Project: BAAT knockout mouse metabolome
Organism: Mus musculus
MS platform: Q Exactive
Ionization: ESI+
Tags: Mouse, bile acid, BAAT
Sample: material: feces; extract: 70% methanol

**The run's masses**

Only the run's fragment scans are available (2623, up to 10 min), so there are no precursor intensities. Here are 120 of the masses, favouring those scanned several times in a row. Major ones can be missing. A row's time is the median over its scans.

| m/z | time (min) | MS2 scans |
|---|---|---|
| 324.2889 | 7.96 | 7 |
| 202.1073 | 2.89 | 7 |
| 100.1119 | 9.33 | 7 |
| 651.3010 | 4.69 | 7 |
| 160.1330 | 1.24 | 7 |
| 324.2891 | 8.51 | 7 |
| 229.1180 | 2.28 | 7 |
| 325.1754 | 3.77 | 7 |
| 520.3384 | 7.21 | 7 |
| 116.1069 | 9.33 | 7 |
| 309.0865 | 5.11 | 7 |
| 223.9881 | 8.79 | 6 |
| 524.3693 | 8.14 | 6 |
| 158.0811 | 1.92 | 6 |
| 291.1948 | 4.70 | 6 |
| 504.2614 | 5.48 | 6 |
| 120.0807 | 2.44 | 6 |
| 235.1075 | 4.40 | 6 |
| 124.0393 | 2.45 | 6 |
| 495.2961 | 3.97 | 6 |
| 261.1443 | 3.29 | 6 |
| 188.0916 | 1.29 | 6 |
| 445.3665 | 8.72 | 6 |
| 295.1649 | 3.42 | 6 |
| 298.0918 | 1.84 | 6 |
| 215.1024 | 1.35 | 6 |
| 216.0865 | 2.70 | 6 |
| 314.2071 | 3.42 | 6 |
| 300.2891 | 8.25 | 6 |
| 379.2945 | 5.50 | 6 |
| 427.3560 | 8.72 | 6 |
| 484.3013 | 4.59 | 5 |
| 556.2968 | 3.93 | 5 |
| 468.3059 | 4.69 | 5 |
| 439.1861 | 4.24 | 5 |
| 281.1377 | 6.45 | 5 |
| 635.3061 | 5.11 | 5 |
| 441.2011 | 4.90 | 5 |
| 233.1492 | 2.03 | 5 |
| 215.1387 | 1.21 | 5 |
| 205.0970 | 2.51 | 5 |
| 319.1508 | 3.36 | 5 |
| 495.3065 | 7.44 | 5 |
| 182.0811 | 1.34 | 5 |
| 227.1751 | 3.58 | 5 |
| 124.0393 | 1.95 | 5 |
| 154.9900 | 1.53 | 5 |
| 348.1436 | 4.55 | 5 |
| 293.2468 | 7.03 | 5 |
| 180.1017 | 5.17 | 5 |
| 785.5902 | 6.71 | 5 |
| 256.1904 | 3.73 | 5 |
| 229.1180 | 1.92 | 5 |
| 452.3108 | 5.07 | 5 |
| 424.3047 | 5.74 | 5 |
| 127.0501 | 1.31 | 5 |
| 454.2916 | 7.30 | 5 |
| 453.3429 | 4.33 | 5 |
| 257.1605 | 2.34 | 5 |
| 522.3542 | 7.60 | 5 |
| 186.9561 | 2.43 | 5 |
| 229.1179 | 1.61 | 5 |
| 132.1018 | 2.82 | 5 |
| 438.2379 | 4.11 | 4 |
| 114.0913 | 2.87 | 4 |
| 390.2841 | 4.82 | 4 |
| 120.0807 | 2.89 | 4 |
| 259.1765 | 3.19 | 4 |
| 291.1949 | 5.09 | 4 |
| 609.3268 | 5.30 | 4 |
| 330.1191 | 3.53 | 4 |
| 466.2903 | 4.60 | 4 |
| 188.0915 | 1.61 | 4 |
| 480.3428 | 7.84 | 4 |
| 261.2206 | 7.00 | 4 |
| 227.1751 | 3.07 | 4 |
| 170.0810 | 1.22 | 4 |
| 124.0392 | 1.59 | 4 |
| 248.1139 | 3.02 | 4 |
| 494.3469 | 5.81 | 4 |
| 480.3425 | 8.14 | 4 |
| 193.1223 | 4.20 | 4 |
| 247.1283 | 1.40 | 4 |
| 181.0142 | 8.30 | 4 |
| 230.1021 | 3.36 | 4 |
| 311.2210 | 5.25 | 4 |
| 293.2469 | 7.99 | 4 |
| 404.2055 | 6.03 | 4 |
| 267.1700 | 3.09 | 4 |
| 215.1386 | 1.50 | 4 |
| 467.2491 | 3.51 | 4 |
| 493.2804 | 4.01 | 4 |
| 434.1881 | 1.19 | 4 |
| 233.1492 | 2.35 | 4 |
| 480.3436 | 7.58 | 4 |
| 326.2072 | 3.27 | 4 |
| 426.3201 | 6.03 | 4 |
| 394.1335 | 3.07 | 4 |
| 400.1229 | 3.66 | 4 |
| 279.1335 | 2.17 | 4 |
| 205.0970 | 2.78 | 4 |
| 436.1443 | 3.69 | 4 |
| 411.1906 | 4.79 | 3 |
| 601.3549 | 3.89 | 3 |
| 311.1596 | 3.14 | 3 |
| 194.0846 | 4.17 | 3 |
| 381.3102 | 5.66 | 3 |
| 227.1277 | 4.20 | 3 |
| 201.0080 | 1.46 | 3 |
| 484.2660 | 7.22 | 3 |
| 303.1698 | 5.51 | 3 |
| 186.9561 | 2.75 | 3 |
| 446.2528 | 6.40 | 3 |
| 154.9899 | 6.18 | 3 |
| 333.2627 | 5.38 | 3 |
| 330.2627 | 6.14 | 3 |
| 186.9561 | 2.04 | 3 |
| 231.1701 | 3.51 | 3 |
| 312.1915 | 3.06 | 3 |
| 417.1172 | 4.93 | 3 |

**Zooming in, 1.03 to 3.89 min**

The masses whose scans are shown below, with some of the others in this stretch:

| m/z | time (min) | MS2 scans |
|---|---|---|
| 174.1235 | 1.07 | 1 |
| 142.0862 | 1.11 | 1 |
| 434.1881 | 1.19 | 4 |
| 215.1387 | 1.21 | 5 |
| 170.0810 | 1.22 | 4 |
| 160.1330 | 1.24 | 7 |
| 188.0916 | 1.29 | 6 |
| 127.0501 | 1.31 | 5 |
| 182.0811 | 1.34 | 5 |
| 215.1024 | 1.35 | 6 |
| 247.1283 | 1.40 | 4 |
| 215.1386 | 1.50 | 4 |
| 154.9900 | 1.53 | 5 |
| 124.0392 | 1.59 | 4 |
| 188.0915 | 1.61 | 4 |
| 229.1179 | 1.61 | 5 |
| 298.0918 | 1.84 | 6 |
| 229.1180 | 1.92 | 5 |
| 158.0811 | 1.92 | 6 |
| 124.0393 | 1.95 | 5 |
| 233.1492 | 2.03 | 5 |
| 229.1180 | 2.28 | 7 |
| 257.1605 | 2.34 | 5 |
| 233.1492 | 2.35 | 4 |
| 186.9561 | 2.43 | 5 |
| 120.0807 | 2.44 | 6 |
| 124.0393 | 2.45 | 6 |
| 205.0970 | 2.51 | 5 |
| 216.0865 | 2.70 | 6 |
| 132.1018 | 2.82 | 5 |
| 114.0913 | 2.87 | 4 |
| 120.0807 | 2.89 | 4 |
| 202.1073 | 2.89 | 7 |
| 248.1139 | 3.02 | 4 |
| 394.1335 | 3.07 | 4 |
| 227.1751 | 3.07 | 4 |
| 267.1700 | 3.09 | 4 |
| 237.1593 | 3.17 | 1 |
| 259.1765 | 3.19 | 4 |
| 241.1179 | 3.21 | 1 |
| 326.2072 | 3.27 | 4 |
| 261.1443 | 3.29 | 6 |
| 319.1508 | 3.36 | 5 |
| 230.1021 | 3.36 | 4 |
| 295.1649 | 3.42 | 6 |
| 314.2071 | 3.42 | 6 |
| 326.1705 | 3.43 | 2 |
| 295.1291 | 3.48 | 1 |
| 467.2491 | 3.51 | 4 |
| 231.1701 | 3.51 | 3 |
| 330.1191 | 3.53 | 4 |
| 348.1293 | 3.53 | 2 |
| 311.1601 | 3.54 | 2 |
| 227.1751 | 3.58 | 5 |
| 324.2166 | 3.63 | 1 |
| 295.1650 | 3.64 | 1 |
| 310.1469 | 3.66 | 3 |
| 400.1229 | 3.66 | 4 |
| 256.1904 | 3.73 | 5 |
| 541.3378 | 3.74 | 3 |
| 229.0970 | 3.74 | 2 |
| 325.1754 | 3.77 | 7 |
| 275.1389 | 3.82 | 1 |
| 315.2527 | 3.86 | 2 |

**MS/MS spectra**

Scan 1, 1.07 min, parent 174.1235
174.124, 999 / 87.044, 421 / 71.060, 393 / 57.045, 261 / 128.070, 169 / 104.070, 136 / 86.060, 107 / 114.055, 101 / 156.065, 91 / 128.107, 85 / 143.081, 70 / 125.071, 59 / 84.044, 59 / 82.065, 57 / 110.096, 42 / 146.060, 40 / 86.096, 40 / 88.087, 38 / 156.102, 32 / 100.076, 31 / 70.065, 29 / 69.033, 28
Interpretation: Likely formula C7H15N3O2 ([M+H]+, ion C7H16N3O2+). Class: Carboxylic acids and derivatives.
Assigned peaks:
- 57.045 C2H5N2+ (C5H11NO2 lost)
- 69.033 C4H5O+ (C3H11N3O lost)
- 70.065 C4H8N+ (C3H8N2O2 lost)
- 71.060 C3H7N2+ (C4H9NO2 lost)
- 82.065 C5H8N+ (C2H8N2O2 lost)
- 84.044 C4H6NO+ (C3H10N2O lost)
- 86.060 C4H8NO+ (C3H8N2O lost)
- 86.096 C5H12N+ (C2H4N2O2 lost)
- 87.044 C4H7O2+ (C3H9N3 lost)
- 88.087 C3H10N3+ (C4H6O2 lost)
- 100.076 C5H10NO+ (C2H6N2O lost)
- 104.070 C4H10NO2+ (C3H6N2 lost)
- 114.055 C5H8NO2+ (C2H8N2 lost)
- 125.071 C6H9N2O+
- 128.070 C6H10NO2+ (CH6N2 lost)
- 143.081 C6H11N2O2+ (CH5N lost)
- 174.124 C7H16N3O2+ precursor
Ranked candidates for C7H15N3O2 [M+H]+:
- CN=C(NC)NCCCC(=O)O (in silico) 22%
- not listed 78%

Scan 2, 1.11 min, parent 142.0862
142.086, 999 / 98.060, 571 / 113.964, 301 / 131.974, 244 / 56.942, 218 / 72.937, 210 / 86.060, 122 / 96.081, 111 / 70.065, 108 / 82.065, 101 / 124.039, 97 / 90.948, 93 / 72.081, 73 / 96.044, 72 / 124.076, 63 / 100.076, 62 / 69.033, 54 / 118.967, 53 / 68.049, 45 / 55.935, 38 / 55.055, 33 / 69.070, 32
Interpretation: The ion is C7H12NO2+.
Assigned peaks:
- 55.055 C4H7+ (C3H5NO2 lost)
- 68.049 C4H6N+ (C3H6O2 lost)
- 69.033 C4H5O+ (C3H7NO lost)
- 69.070 C5H9+ (C2H3NO2 lost)
- 70.065 C4H8N+ (C3H4O2 lost)
- 72.081 C4H10N+ (C3H2O2 lost)
- 82.065 C5H8N+ (C2H4O2 lost)
- 86.060 C4H8NO+ (C3H4O lost)
- 96.044 C5H6NO+ (C2H6O lost)
- 96.081 C6H10N+ (CH2O2 lost)
- 98.060 C5H8NO+ (C2H4O lost)
- 100.076 C5H10NO+ (C2H2O lost)
- 124.076 C7H10NO+ (H2O lost)
- 142.086 C7H12NO2+ precursor

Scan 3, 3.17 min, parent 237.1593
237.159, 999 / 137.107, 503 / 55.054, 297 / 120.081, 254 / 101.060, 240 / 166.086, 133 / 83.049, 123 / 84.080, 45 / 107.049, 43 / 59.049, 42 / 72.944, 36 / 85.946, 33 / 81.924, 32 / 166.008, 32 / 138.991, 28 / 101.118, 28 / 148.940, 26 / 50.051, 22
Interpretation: The ion is C13H21N2O2+.
Assigned peaks:
- 55.054 C4H7+ (C9H14N2O2 lost)
- 59.049 C3H7O+ (C10H14N2O lost)
- 83.049 C5H7O+ (C8H14N2O lost)
- 84.080 C5H10N+ (C8H11NO2 lost)
- 101.060 C5H9O2+ (C8H12N2 lost)
- 107.049 C7H7O+ (C6H14N2O lost)
- 120.081 C8H10N+ (C5H11NO2 lost)
- 137.107 C8H13N2+ (C5H8O2 lost)
- 166.086 C9H12NO2+ (C4H9N lost)
- 237.159 C13H21N2O2+ precursor

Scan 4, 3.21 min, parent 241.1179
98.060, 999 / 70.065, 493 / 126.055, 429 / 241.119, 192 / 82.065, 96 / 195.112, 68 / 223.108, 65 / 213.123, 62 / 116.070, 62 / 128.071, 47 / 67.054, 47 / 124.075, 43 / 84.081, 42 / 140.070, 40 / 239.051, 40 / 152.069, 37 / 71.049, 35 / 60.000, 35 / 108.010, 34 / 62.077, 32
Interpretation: Likely formula C11H16N2O4 ([M+H]+, ion C11H17N2O4+). Class: Carboxylic acids and derivatives.
Assigned peaks:
- 67.054 C5H7+ (C6H10N2O4 lost)
- 70.065 C4H8N+ (C7H9NO4 lost)
- 82.065 C5H8N+ (C6H9NO4 lost)
- 84.081 C5H10N+ (C6H7NO4 lost)
- 98.060 C5H8NO+ (C6H9NO3 lost)
- 116.070 C5H10NO2+ (C6H7NO2 lost)
- 124.075 C7H10NO+ (C4H7NO3 lost)
- 126.055 C6H8NO2+ (C5H9NO2 lost)
- 128.071 C6H10NO2+ (C5H7NO2 lost)
- 140.070 C7H10NO2+ (C4H7NO2 lost)
- 195.112 C10H15N2O2+ (CH2O2 lost)
- 213.123 C10H17N2O3+ (CO lost)
- 223.108 C11H15N2O3+ (H2O lost)
- 241.119 C11H17N2O4+ precursor
Ranked candidates for C11H16N2O4 [M+H]+:
- O=CN1CCCC1C(=O)N1CCCC1C(=O)O (in silico) 17%
- O=C(O)C1CCCN1C(=O)CN1CCCC1=O 3%
- not listed 80%

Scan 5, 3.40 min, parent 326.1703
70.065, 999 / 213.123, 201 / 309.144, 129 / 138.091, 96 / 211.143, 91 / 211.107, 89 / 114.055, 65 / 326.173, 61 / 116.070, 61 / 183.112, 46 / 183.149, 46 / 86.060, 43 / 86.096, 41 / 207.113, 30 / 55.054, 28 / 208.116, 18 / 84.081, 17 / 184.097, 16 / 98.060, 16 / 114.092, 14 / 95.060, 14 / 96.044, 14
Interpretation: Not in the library, but it fragments like Val-pro-pro (CC(C)C(N)C(=O)N1CCCC1C(=O)N1CCCC1C(=O)O) offset by +13.9793 = +O -H2. Likely C15H23N3O5, observed as [M+H]+. The scaffold is a hypothesis.
Assigned peaks:
- 55.054 C4H7+
- 70.065 C4H8N+
- 86.060 C4H8NO+
- 98.060 C5H8NO+
- 116.070 C5H10NO2+
- 183.112 C9H15N2O2+ (C6H9NO3 lost)
- 213.123 C10H17N2O3+ (C5H7NO2 lost)
- 326.173 C15H24N3O5+ precursor

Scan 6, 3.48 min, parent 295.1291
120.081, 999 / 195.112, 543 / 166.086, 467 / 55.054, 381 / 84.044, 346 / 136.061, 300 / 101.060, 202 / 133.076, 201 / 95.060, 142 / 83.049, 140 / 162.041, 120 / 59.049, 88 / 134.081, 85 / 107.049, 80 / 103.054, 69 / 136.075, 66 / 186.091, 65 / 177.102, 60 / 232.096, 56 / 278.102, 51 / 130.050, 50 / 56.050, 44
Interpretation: Likely Glutamylphenylalanine, NC(CCC(=O)NC(Cc1ccccc1)C(=O)O)C(=O)O (C14H18N2O5, [M+H]+). Class: Carboxylic acids and derivatives.
Assigned peaks:
- 55.054 C4H7+
- 56.050 C3H6N+
- 59.049 C3H7O+
- 83.049 C5H7O+
- 84.044 C4H6NO+
- 95.060 C5H7N2+
- 101.060 C5H9O2+ (C9H10N2O3 lost)
- 103.054 C8H7+ (C6H12N2O5 lost)
- 107.049 C7H7O+ (C7H12N2O4 lost)
- 120.081 C8H10N+ phenylalanine immonium
- 130.050 C5H8NO3+ (piece *C(=O)CCC(N)C(=O)O)
- 133.076 C8H9N2+ (C6H10O5 lost)
- 136.075 C8H10NO+ (C6H9NO4 lost)
- 166.086 C9H12NO2+ (piece *NC(Cc1ccccc1)C(=O)O)
- 177.102 C10H13N2O+ (C4H6O4 lost)
- 186.091 C12H12NO+ (C2H7NO4 lost)
- 195.112 C10H15N2O2+ (C4H4O3 lost)
- 232.096 C13H14NO3+ (CH5NO2 lost)
- 278.102 C14H16NO5+ (NH3 lost)
Ranked candidates for C14H18N2O5 [M+H]+:
- Glutamylphenylalanine, NC(CCC(=O)NC(Cc1ccccc1)C(=O)O)C(=O)O 90%
- not listed 10%

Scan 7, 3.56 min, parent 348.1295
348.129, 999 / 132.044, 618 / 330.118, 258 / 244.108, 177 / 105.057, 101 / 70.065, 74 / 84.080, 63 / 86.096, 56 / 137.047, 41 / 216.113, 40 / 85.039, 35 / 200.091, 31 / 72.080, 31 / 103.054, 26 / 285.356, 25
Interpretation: Ion formula probably C15H18N5O5+. Another ion of the same compound would help confirm this.
Assigned peaks:
- 70.065 C4H8N+
- 72.080 C4H10N+
- 84.080 C5H10N+
- 85.039 C3H5N2O+
- 86.096 C5H12N+
- 103.054 C8H7+
- 105.057 C7H7N+•
- 132.044 C8H6NO+
- 200.091 C9H14NO4+ (C6H4N4O lost)
- 216.113 C12H14N3O+ (C3H4N2O4 lost)
- 244.108 C13H14N3O2+ (C2H4N2O3 lost)
- 330.118 C15H16N5O4+ (H2O lost)
- 348.129 C15H18N5O5+ precursor

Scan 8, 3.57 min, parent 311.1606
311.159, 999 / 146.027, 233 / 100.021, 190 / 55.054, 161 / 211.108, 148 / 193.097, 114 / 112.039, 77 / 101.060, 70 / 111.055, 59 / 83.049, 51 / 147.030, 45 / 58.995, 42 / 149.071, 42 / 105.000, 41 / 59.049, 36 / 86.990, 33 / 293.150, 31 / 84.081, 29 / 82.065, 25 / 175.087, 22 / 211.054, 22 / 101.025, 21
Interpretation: Ion formula probably C15H23N2O5+. A better scan would help confirm this.
Assigned peaks:
- 55.054 C4H7+
- 59.049 C3H7O+
- 82.065 C5H8N+
- 83.049 C5H7O+
- 84.081 C5H10N+
- 101.060 C5H9O2+
- 111.055 C5H7N2O+
- 112.039 C5H6NO2+ (C10H17NO3 lost)
- 149.071 C8H9N2O+ (C7H14O4 lost)
- 175.087 C10H11N2O+ (C5H12O4 lost)
- 193.097 C10H13N2O2+ (C5H10O3 lost)
- 211.108 C10H15N2O3+ (C5H8O2 lost)
- 293.150 C15H21N2O4+ (H2O lost)
- 311.159 C15H23N2O5+ precursor

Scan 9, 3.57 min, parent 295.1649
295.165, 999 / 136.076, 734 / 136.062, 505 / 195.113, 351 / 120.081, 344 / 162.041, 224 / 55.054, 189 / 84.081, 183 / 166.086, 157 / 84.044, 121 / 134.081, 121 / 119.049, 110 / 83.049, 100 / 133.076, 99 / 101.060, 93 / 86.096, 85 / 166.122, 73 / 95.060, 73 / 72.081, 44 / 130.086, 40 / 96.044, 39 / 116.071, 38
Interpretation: Likely formula C15H22N2O4 ([M+H]+, ion C15H23N2O4+). Class: Carboxylic acids and derivatives.
Assigned peaks:
- 55.054 C4H7+
- 72.081 C4H10N+
- 83.049 C5H7O+
- 84.044 C4H6NO+
- 84.081 C5H10N+
- 86.096 C5H12N+
- 95.060 C5H7N2+
- 96.044 C5H6NO+ (C10H17NO3 lost)
- 101.060 C5H9O2+ (C10H14N2O2 lost)
- 116.071 C5H10NO2+ (C10H13NO2 lost)
- 119.049 C8H7O+ (C7H16N2O3 lost)
- 120.081 C8H10N+ (C7H13NO4 lost)
- 130.086 C6H12NO2+ (C9H11NO2 lost)
- 133.076 C8H9N2+ (C7H14O4 lost)
- 134.081 C5H12NO3+ (C10H11NO lost)
- 136.076 C8H10NO+ (C7H13NO3 lost)
- 166.086 C9H12NO2+ (C6H11NO2 lost)
- 166.122 C10H16NO+ (C5H7NO3 lost)
- 195.113 C10H15N2O2+ (C5H8O2 lost)
- 295.165 C15H23N2O4+ precursor
Ranked candidates for C15H22N2O4 [M+H]+:
- H-Tyr-Leu-OH, CC(C)CC(NC(=O)C(N)Cc1ccc(O)cc1)C(=O)O 11%
- H-Tyr-Ile-OH, CCC(C)C(NC(=O)C(N)Cc1ccc(O)cc1)C(=O)O 7%
- not listed 82%

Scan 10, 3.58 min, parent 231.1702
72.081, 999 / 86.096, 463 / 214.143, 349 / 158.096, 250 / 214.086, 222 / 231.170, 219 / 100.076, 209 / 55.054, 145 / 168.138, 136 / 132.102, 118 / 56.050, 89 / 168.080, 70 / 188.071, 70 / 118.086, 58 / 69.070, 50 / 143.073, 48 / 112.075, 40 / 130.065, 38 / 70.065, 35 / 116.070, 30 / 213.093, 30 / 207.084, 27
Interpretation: Likely formula C11H22N2O3 ([M+H]+, ion C11H23N2O3+). Class: Carboxylic acids and derivatives.
Assigned peaks:
- 55.054 C4H7+ (C7H16N2O3 lost)
- 56.050 C3H6N+ (C8H17NO3 lost)
- 69.070 C5H9+ (C6H14N2O3 lost)
- 72.081 C4H10N+ (C7H13NO3 lost)
- 86.096 C5H12N+ (C6H11NO3 lost)
- 100.076 C5H10NO+ (C6H13NO2 lost)
- 112.075 C6H10NO+ (C5H13NO2 lost)
- 118.086 C5H12NO2+ (C6H11NO lost)
- 132.102 C6H14NO2+ (C5H9NO lost)
- 168.138 C10H18NO+ (CH5NO2 lost)
- 214.143 C11H20NO3+ (NH3 lost)
- 231.170 C11H23N2O3+ precursor
Ranked candidates for C11H22N2O3 [M+H]+:
- Valylleucine, CC(C)CC(NC(=O)C(N)C(C)C)C(=O)O 20%
- ValylIsoleucine, CCC(C)C(NC(=O)C(N)C(C)C)C(=O)O 8%
- 2-(5-aminopentanoylamino)-4-methylpentanoic acid, CC(C)CC(NC(=O)CCCCN)C(=O)O 5%
- not listed 67%

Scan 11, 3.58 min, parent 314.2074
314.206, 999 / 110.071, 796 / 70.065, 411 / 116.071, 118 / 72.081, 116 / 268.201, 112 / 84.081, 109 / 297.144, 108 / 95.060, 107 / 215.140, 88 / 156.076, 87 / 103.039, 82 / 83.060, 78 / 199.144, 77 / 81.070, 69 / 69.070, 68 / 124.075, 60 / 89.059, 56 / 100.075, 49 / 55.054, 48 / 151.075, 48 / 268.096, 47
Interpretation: Ion formula probably C15H28N3O4+.
Assigned peaks:
- 55.054 C4H7+
- 69.070 C5H9+
- 70.065 C4H8N+
- 72.081 C4H10N+
- 81.070 C6H9+
- 83.060 C4H7N2+
- 84.081 C5H10N+
- 95.060 C5H7N2+
- 100.075 C5H10NO+
- 103.039 C4H7O3+
- 110.071 C5H8N3+
- 116.071 C5H10NO2+ (C10H18N2O2 lost)
- 124.075 C7H10NO+ (C8H18N2O3 lost)
- 151.075 C9H11O2+ (C6H17N3O2 lost)
- 156.076 C6H10N3O2+ (C9H18O2 lost)
- 199.144 C10H19N2O2+ (C5H9NO2 lost)
- 268.201 C14H26N3O2+ (CH2O2 lost)
- 314.206 C15H28N3O4+ precursor

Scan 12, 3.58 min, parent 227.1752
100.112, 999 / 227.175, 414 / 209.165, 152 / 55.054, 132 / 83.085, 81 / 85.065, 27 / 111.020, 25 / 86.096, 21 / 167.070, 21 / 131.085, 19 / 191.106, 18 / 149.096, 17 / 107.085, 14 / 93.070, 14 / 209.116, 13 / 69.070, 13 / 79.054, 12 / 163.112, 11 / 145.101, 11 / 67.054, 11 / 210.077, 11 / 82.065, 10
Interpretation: Ion formula probably C12H23N2O2+.
Assigned peaks:
- 55.054 C4H7+ (C8H16N2O2 lost)
- 83.085 C6H11+ (C6H12N2O2 lost)
- 100.112 C6H14N+ (C6H9NO2 lost)
- 209.165 C12H21N2O+ (H2O lost)
- 227.175 C12H23N2O2+ precursor

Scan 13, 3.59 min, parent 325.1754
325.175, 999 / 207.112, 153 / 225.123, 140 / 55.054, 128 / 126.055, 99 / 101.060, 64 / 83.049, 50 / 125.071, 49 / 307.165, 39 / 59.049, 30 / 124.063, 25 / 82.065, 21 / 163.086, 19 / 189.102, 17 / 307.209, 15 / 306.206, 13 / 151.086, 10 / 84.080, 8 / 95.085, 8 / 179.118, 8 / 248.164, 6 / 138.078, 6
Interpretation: Neutral losses: H2O to 307.165. Formula candidates: C16H25N2O5+ 0.94. The first would be C16H24N2O5 as [M+H]+. Assuming C16H25N2O5+: assigned product ions: 307.165 C16H23N2O4+, 248.164 C15H22NO2+, 225.123 C11H17N2O3+, 207.112 C11H15N2O2+, 189.102 C11H13N2O+, 179.118 C10H15N2O+, 163.086 C9H11N2O+, 151.086 C8H11N2O+, 126.055 C6H8NO2+, 125.071 C6H9N2O+, 101.060 C5H9O2+, 95.085 C7H11+, 84.080 C5H10N+, 83.049 C5H7O+, 82.065 C5H8N+, 59.049 C3H7O+, 55.054 C4H7+. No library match.

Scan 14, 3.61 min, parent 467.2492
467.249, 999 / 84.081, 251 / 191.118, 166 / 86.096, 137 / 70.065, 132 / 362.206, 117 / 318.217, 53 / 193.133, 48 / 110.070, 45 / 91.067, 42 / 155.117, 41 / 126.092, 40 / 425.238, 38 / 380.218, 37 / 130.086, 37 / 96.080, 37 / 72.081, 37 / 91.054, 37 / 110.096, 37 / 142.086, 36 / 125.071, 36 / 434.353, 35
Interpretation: Ion formula probably C22H35N4O7+.
Assigned peaks:
- 70.065 C4H8N+
- 72.081 C4H10N+
- 84.081 C5H10N+
- 86.096 C5H12N+
- 91.054 C7H7+
- 96.080 C6H10N+
- 110.070 C5H8N3+
- 110.096 C7H12N+
- 125.071 C6H9N2O+
- 126.092 C7H12NO+
- 130.086 C6H12NO2+
- 142.086 C7H12NO2+
- 155.117 C8H15N2O+
- 191.118 C11H15N2O+
- 193.133 C11H17N2O+
- 318.217 C18H28N3O2+ (C4H7NO5 lost)
- 362.206 C19H28N3O4+ (C3H7NO3 lost)
- 380.218 C19H30N3O5+ (C3H5NO2 lost)
- 425.238 C20H33N4O6+ (C2H2O lost)
- 467.249 C22H35N4O7+ precursor
Ranked candidates for C22H34N4O7 [M+H]+:
- CC(=O)NC(CCCCN=c1ccn(CCCCC(NC(C)=O)C(=O)O)c(C)c1O)C(=O)O 11%
- not listed 89%

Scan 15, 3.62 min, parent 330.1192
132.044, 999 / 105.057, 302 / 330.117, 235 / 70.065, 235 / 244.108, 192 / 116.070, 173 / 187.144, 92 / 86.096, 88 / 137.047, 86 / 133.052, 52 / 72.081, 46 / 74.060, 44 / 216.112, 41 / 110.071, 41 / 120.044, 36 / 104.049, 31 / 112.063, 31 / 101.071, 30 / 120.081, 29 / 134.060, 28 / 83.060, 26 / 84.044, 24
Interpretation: Likely formula C15H15N5O4 ([M+H]+, ion C15H16N5O4+).
Assigned peaks:
- 70.065 C4H8N+
- 72.081 C4H10N+
- 74.060 C3H8NO+
- 105.057 C7H7N+•
- 110.071 C5H8N3+
- 116.070 C5H10NO2+
- 132.044 C8H6NO+ (C7H10N4O3 lost)
- 216.112 C12H14N3O+ (C3H2N2O3 lost)
- 244.108 C13H14N3O2+ (C2H2N2O2 lost)
- 330.117 C15H16N5O4+ precursor

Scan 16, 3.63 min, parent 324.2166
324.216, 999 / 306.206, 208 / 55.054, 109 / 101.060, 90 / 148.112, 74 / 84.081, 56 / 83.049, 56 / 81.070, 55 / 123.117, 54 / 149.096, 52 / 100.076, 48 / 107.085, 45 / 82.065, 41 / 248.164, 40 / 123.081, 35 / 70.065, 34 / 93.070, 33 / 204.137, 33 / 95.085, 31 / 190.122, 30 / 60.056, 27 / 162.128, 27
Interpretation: The ion is C18H30NO4+.
Assigned peaks:
- 55.054 C4H7+
- 70.065 C4H8N+
- 81.070 C6H9+
- 82.065 C5H8N+
- 83.049 C5H7O+
- 84.081 C5H10N+
- 93.070 C7H9+
- 95.085 C7H11+
- 100.076 C5H10NO+
- 101.060 C5H9O2+
- 107.085 C8H11+
- 123.081 C8H11O+
- 123.117 C9H15+
- 148.112 C10H14N+ (C8H16O4 lost)
- 149.096 C10H13O+ (C8H17NO3 lost)
- 162.128 C11H16N+ (C7H14O4 lost)
- 190.122 C12H16NO+ (C6H14O3 lost)
- 204.137 C13H18NO+ (C5H12O3 lost)
- 248.164 C15H22NO2+ (C3H8O2 lost)
- 306.206 C18H28NO3+ (H2O lost)
- 324.216 C18H30NO4+ precursor

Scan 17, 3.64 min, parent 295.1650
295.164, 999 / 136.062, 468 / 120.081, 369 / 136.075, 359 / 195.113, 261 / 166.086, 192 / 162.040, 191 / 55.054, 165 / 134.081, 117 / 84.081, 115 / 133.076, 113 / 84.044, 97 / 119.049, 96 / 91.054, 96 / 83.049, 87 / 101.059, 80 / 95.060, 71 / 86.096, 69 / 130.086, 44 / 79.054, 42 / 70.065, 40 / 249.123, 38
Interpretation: Ion formula probably C15H23N2O4+. Class: Carboxylic acids and derivatives. A better scan would help confirm this.
Assigned peaks:
- 55.054 C4H7+
- 70.065 C4H8N+
- 79.054 C6H7+
- 83.049 C5H7O+
- 84.044 C4H6NO+
- 84.081 C5H10N+
- 86.096 C5H12N+
- 91.054 C7H7+
- 95.060 C5H7N2+
- 101.059 C5H9O2+ (C10H14N2O2 lost)
- 119.049 C8H7O+ (C7H16N2O3 lost)
- 120.081 C8H10N+ (C7H13NO4 lost)
- 130.086 C6H12NO2+ (C9H11NO2 lost)
- 133.076 C8H9N2+ (C7H14O4 lost)
- 134.081 C5H12NO3+ (C10H11NO lost)
- 136.075 C8H10NO+ (C7H13NO3 lost)
- 166.086 C9H12NO2+ (C6H11NO2 lost)
- 195.113 C10H15N2O2+ (C5H8O2 lost)
- 249.123 C13H17N2O3+ (C2H6O lost)
- 295.164 C15H23N2O4+ precursor

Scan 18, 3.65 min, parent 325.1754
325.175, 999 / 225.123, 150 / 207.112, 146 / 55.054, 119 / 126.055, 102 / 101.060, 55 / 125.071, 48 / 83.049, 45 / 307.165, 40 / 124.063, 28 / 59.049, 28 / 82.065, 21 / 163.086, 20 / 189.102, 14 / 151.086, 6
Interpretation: Neutral losses: H2O to 307.165. Formula candidates: C16H25N2O5+ 0.96. The first would be C16H24N2O5 as [M+H]+. Assuming C16H25N2O5+: assigned ions: 307.165 C16H23N2O4+, 225.123 C11H17N2O3+, 207.112 C11H15N2O2+, 189.102 C11H13N2O+, 163.086 C9H11N2O+, 126.055 C6H8NO2+, 125.071 C6H9N2O+, 101.060 C5H9O2+, 83.049 C5H7O+, 82.065 C5H8N+, 59.049 C3H7O+, 55.054 C4H7+. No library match.

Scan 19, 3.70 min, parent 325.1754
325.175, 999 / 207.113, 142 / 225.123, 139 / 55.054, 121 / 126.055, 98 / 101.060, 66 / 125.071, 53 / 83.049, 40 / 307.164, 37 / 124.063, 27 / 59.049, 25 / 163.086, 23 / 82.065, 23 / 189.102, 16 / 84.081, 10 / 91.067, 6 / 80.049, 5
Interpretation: Ion formula probably C16H25N2O5+. Another ion of the same compound would help confirm this.
Assigned peaks:
- 55.054 C4H7+
- 59.049 C3H7O+
- 82.065 C5H8N+
- 83.049 C5H7O+
- 84.081 C5H10N+
- 101.060 C5H9O2+
- 124.063 C6H8N2O+•
- 125.071 C6H9N2O+
- 126.055 C6H8NO2+ (C10H17NO3 lost)
- 163.086 C9H11N2O+ (C7H14O4 lost)
- 189.102 C11H13N2O+ (C5H12O4 lost)
- 207.113 C11H15N2O2+ (C5H10O3 lost)
- 225.123 C11H17N2O3+ (C5H8O2 lost)
- 307.164 C16H23N2O4+ (H2O lost)
- 325.175 C16H25N2O5+ precursor

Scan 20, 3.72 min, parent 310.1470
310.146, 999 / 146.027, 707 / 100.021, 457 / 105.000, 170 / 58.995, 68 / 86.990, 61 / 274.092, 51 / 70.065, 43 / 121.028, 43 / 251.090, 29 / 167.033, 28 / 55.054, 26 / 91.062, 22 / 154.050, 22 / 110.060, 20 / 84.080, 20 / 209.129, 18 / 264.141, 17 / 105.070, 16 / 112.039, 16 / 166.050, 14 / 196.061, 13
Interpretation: Formula candidates: C16H24NO3S+ 0.90. The first would be C16H23NO3S as [M+H]+. Assuming C16H24NO3S+: fragment formulas: 146.027 C5H8NO2S+, 121.028 C7H5O2+, 105.000 C3H5O2S+, 100.021 C4H6NS+, 86.990 C3H3OS+, 70.065 C4H8N+, 58.995 C2H3S+. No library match.

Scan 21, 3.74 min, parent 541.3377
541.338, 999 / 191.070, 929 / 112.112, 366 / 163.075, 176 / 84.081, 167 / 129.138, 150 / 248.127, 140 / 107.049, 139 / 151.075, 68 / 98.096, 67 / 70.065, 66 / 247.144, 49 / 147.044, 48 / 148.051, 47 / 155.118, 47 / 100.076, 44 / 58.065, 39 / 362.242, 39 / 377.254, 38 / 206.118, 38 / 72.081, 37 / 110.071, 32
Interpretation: Likely formula C30H44N4O5 ([M+H]+, ion C30H45N4O5+).
Assigned peaks:
- 58.065 C3H8N+
- 70.065 C4H8N+
- 72.081 C4H10N+
- 84.081 C5H10N+
- 98.096 C6H12N+
- 100.076 C5H10NO+
- 107.049 C7H7O+
- 112.112 C7H14N+
- 129.138 C7H17N2+
- 147.044 C9H7O2+
- 148.051 C7H6N3O+
- 151.075 C9H11O2+
- 155.118 C8H15N2O+
- 163.075 C10H11O2+
- 191.070 C11H11O3+
- 206.118 C12H16NO2+
- 247.144 C14H19N2O2+
- 248.127 C14H18NO3+
- 362.242 C20H32N3O3+ (C10H13NO2 lost)
- 377.254 C20H33N4O3+ (C10H12O2 lost)
- 541.338 C30H45N4O5+ precursor

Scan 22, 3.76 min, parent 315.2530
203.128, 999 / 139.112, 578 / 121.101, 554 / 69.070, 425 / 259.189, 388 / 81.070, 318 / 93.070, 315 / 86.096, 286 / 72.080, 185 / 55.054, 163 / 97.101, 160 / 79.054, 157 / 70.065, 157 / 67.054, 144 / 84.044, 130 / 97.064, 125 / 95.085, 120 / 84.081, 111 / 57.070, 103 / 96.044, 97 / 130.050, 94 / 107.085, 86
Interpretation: Fragments with one fitting formula: 139.112 C9H15O+, 107.085 C8H11+, 97.101 C7H13+, 97.064 C6H9O+, 96.044 C5H6NO+, 95.085 C7H11+, 93.070 C7H9+, 86.096 C5H12N+, 84.081 C5H10N+, 84.044 C4H6NO+, 81.070 C6H9+, 79.054 C6H7+, 72.080 C4H10N+, 70.065 C4H8N+, 69.070 C5H9+, 67.054 C5H7+, 57.070 C4H9+, 55.054 C4H7+. Possible markers: 86.096 (leucine or isoleucine immonium), 70.065 (proline immonium). No formula scored well. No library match.

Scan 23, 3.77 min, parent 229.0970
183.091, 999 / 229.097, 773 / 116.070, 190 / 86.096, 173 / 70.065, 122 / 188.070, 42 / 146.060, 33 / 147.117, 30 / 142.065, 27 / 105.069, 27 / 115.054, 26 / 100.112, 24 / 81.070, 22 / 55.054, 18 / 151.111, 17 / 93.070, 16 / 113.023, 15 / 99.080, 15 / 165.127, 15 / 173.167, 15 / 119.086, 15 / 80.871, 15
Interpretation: Likely formula C13H12N2O2 ([M+H]+, ion C13H13N2O2+).
Assigned peaks:
- 70.065 C4H8N+ (C9H5NO2 lost)
- 183.091 C12H11N2+ (CH2O2 lost)
- 188.070 C11H10NO2+ (C2H3N lost)
- 229.097 C13H13N2O2+ precursor
Ranked candidates for C13H12N2O2 [M+H]+:
- CC1=NC(C(=O)O)Cc2c1[nH]c1ccccc21 43%
- 2-[1-(2-cyanoethyl)indol-3-yl]acetic acid, N#CCCn1cc(CC(=O)O)c2ccccc21 3%
- not listed 54%

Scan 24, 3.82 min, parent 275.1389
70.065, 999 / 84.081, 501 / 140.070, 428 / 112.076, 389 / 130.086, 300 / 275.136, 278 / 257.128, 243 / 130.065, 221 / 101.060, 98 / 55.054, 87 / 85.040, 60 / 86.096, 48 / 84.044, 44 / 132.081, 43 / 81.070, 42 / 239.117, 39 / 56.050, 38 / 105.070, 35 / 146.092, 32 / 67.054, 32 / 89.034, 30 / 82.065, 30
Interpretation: Likely formula C15H18N2O3 ([M+H]+, ion C15H19N2O3+). Class: Indoles and derivatives.
Assigned peaks:
- 55.054 C4H7+
- 70.065 C4H8N+
- 81.070 C6H9+ (C9H10N2O3 lost)
- 84.044 C4H6NO+ (C11H13NO2 lost)
- 84.081 C5H10N+ (C10H9NO3 lost)
- 85.040 C3H5N2O+ (C12H14O2 lost)
- 86.096 C5H12N+ (C10H7NO3 lost)
- 101.060 C5H9O2+ (C10H10N2O lost)
- 112.076 C6H10NO+ (C9H9NO2 lost)
- 130.065 C9H8N+ (C6H11NO3 lost)
- 130.086 C6H12NO2+ (C9H7NO lost)
- 132.081 C9H10N+ (C6H9NO3 lost)
- 140.070 C7H10NO2+ (C8H9NO lost)
- 257.128 C15H17N2O2+ (H2O lost)
- 275.136 C15H19N2O3+ precursor
Ranked candidates for C15H18N2O3 [M+H]+:
- O=C(O)CCCCNCC(=O)c1c[nH]c2ccccc12 (in silico) 22%
- not listed 78%

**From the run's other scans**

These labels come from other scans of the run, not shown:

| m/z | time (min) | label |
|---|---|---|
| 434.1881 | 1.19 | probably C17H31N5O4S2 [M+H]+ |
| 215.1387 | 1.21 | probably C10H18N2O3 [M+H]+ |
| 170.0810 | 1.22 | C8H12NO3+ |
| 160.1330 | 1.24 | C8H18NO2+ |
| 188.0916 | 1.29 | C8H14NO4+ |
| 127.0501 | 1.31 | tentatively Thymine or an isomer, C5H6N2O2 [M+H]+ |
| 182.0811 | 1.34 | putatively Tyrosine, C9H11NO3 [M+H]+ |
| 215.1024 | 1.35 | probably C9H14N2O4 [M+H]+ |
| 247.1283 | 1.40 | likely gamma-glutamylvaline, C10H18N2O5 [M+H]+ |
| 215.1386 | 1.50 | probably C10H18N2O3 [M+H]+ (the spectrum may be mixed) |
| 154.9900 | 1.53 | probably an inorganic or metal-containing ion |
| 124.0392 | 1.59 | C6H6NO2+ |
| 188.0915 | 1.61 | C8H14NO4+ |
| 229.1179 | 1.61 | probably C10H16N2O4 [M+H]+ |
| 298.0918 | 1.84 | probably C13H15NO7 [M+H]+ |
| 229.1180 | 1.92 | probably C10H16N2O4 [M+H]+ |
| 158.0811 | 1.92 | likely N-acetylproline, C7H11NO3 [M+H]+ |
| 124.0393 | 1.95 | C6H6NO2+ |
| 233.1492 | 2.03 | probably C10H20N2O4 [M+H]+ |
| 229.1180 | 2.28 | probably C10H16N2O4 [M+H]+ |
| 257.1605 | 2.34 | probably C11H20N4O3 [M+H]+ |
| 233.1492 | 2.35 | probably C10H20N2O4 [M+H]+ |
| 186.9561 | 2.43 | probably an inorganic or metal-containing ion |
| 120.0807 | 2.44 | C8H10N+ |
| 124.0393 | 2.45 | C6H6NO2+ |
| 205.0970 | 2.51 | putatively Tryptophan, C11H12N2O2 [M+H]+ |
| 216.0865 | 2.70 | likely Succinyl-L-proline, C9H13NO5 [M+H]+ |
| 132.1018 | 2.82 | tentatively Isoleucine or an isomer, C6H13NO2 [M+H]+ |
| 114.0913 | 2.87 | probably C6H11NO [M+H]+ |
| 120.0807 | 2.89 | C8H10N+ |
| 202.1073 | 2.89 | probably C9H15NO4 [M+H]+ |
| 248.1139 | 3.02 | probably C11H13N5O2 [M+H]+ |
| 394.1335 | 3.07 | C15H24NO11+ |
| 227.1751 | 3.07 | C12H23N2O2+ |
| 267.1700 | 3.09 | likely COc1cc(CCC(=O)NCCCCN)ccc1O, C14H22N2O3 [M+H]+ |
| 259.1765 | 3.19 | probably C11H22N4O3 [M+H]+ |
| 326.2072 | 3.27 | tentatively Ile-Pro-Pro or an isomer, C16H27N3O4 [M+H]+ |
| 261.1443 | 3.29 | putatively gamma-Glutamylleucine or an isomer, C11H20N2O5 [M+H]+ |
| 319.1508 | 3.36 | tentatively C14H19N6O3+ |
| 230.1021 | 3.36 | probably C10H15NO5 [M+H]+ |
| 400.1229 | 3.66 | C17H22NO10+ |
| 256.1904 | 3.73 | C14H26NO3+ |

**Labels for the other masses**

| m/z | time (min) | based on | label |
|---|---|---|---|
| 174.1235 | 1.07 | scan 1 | probably C7H15N3O2 [M+H]+ |
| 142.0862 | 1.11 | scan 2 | C7H12NO2+ |
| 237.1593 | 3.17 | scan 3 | C13H21N2O2+ |
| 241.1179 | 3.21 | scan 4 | probably C11H16N2O4 [M+H]+ |
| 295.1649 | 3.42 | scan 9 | probably C15H22N2O4 [M+H]+ |
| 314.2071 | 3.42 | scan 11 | tentatively C15H28N3O4+ |
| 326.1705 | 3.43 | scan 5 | probably C15H23N3O5 [M+H]+ |
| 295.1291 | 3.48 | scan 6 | likely Glutamylphenylalanine, C14H18N2O5 [M+H]+ |
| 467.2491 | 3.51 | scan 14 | tentatively C22H35N4O7+ |
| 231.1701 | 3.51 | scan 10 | probably C11H22N2O3 [M+H]+ |
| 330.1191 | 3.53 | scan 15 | probably C15H15N5O4 [M+H]+ |
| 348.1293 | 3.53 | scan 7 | tentatively C15H18N5O5+ |
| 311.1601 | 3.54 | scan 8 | tentatively C15H23N2O5+ |
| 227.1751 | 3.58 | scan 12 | tentatively C12H23N2O2+ |
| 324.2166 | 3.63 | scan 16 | C18H30NO4+ |
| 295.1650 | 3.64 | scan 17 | tentatively C15H23N2O4+ |
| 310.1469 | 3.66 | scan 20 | unassigned |
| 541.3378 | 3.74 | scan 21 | probably C30H44N4O5 [M+H]+ |
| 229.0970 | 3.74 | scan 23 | probably C13H12N2O2 [M+H]+ |
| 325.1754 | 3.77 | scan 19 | tentatively C16H25N2O5+ |
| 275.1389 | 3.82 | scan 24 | probably C15H18N2O3 [M+H]+ |
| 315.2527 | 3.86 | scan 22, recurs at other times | unassigned (perhaps background, or a peak's tail) |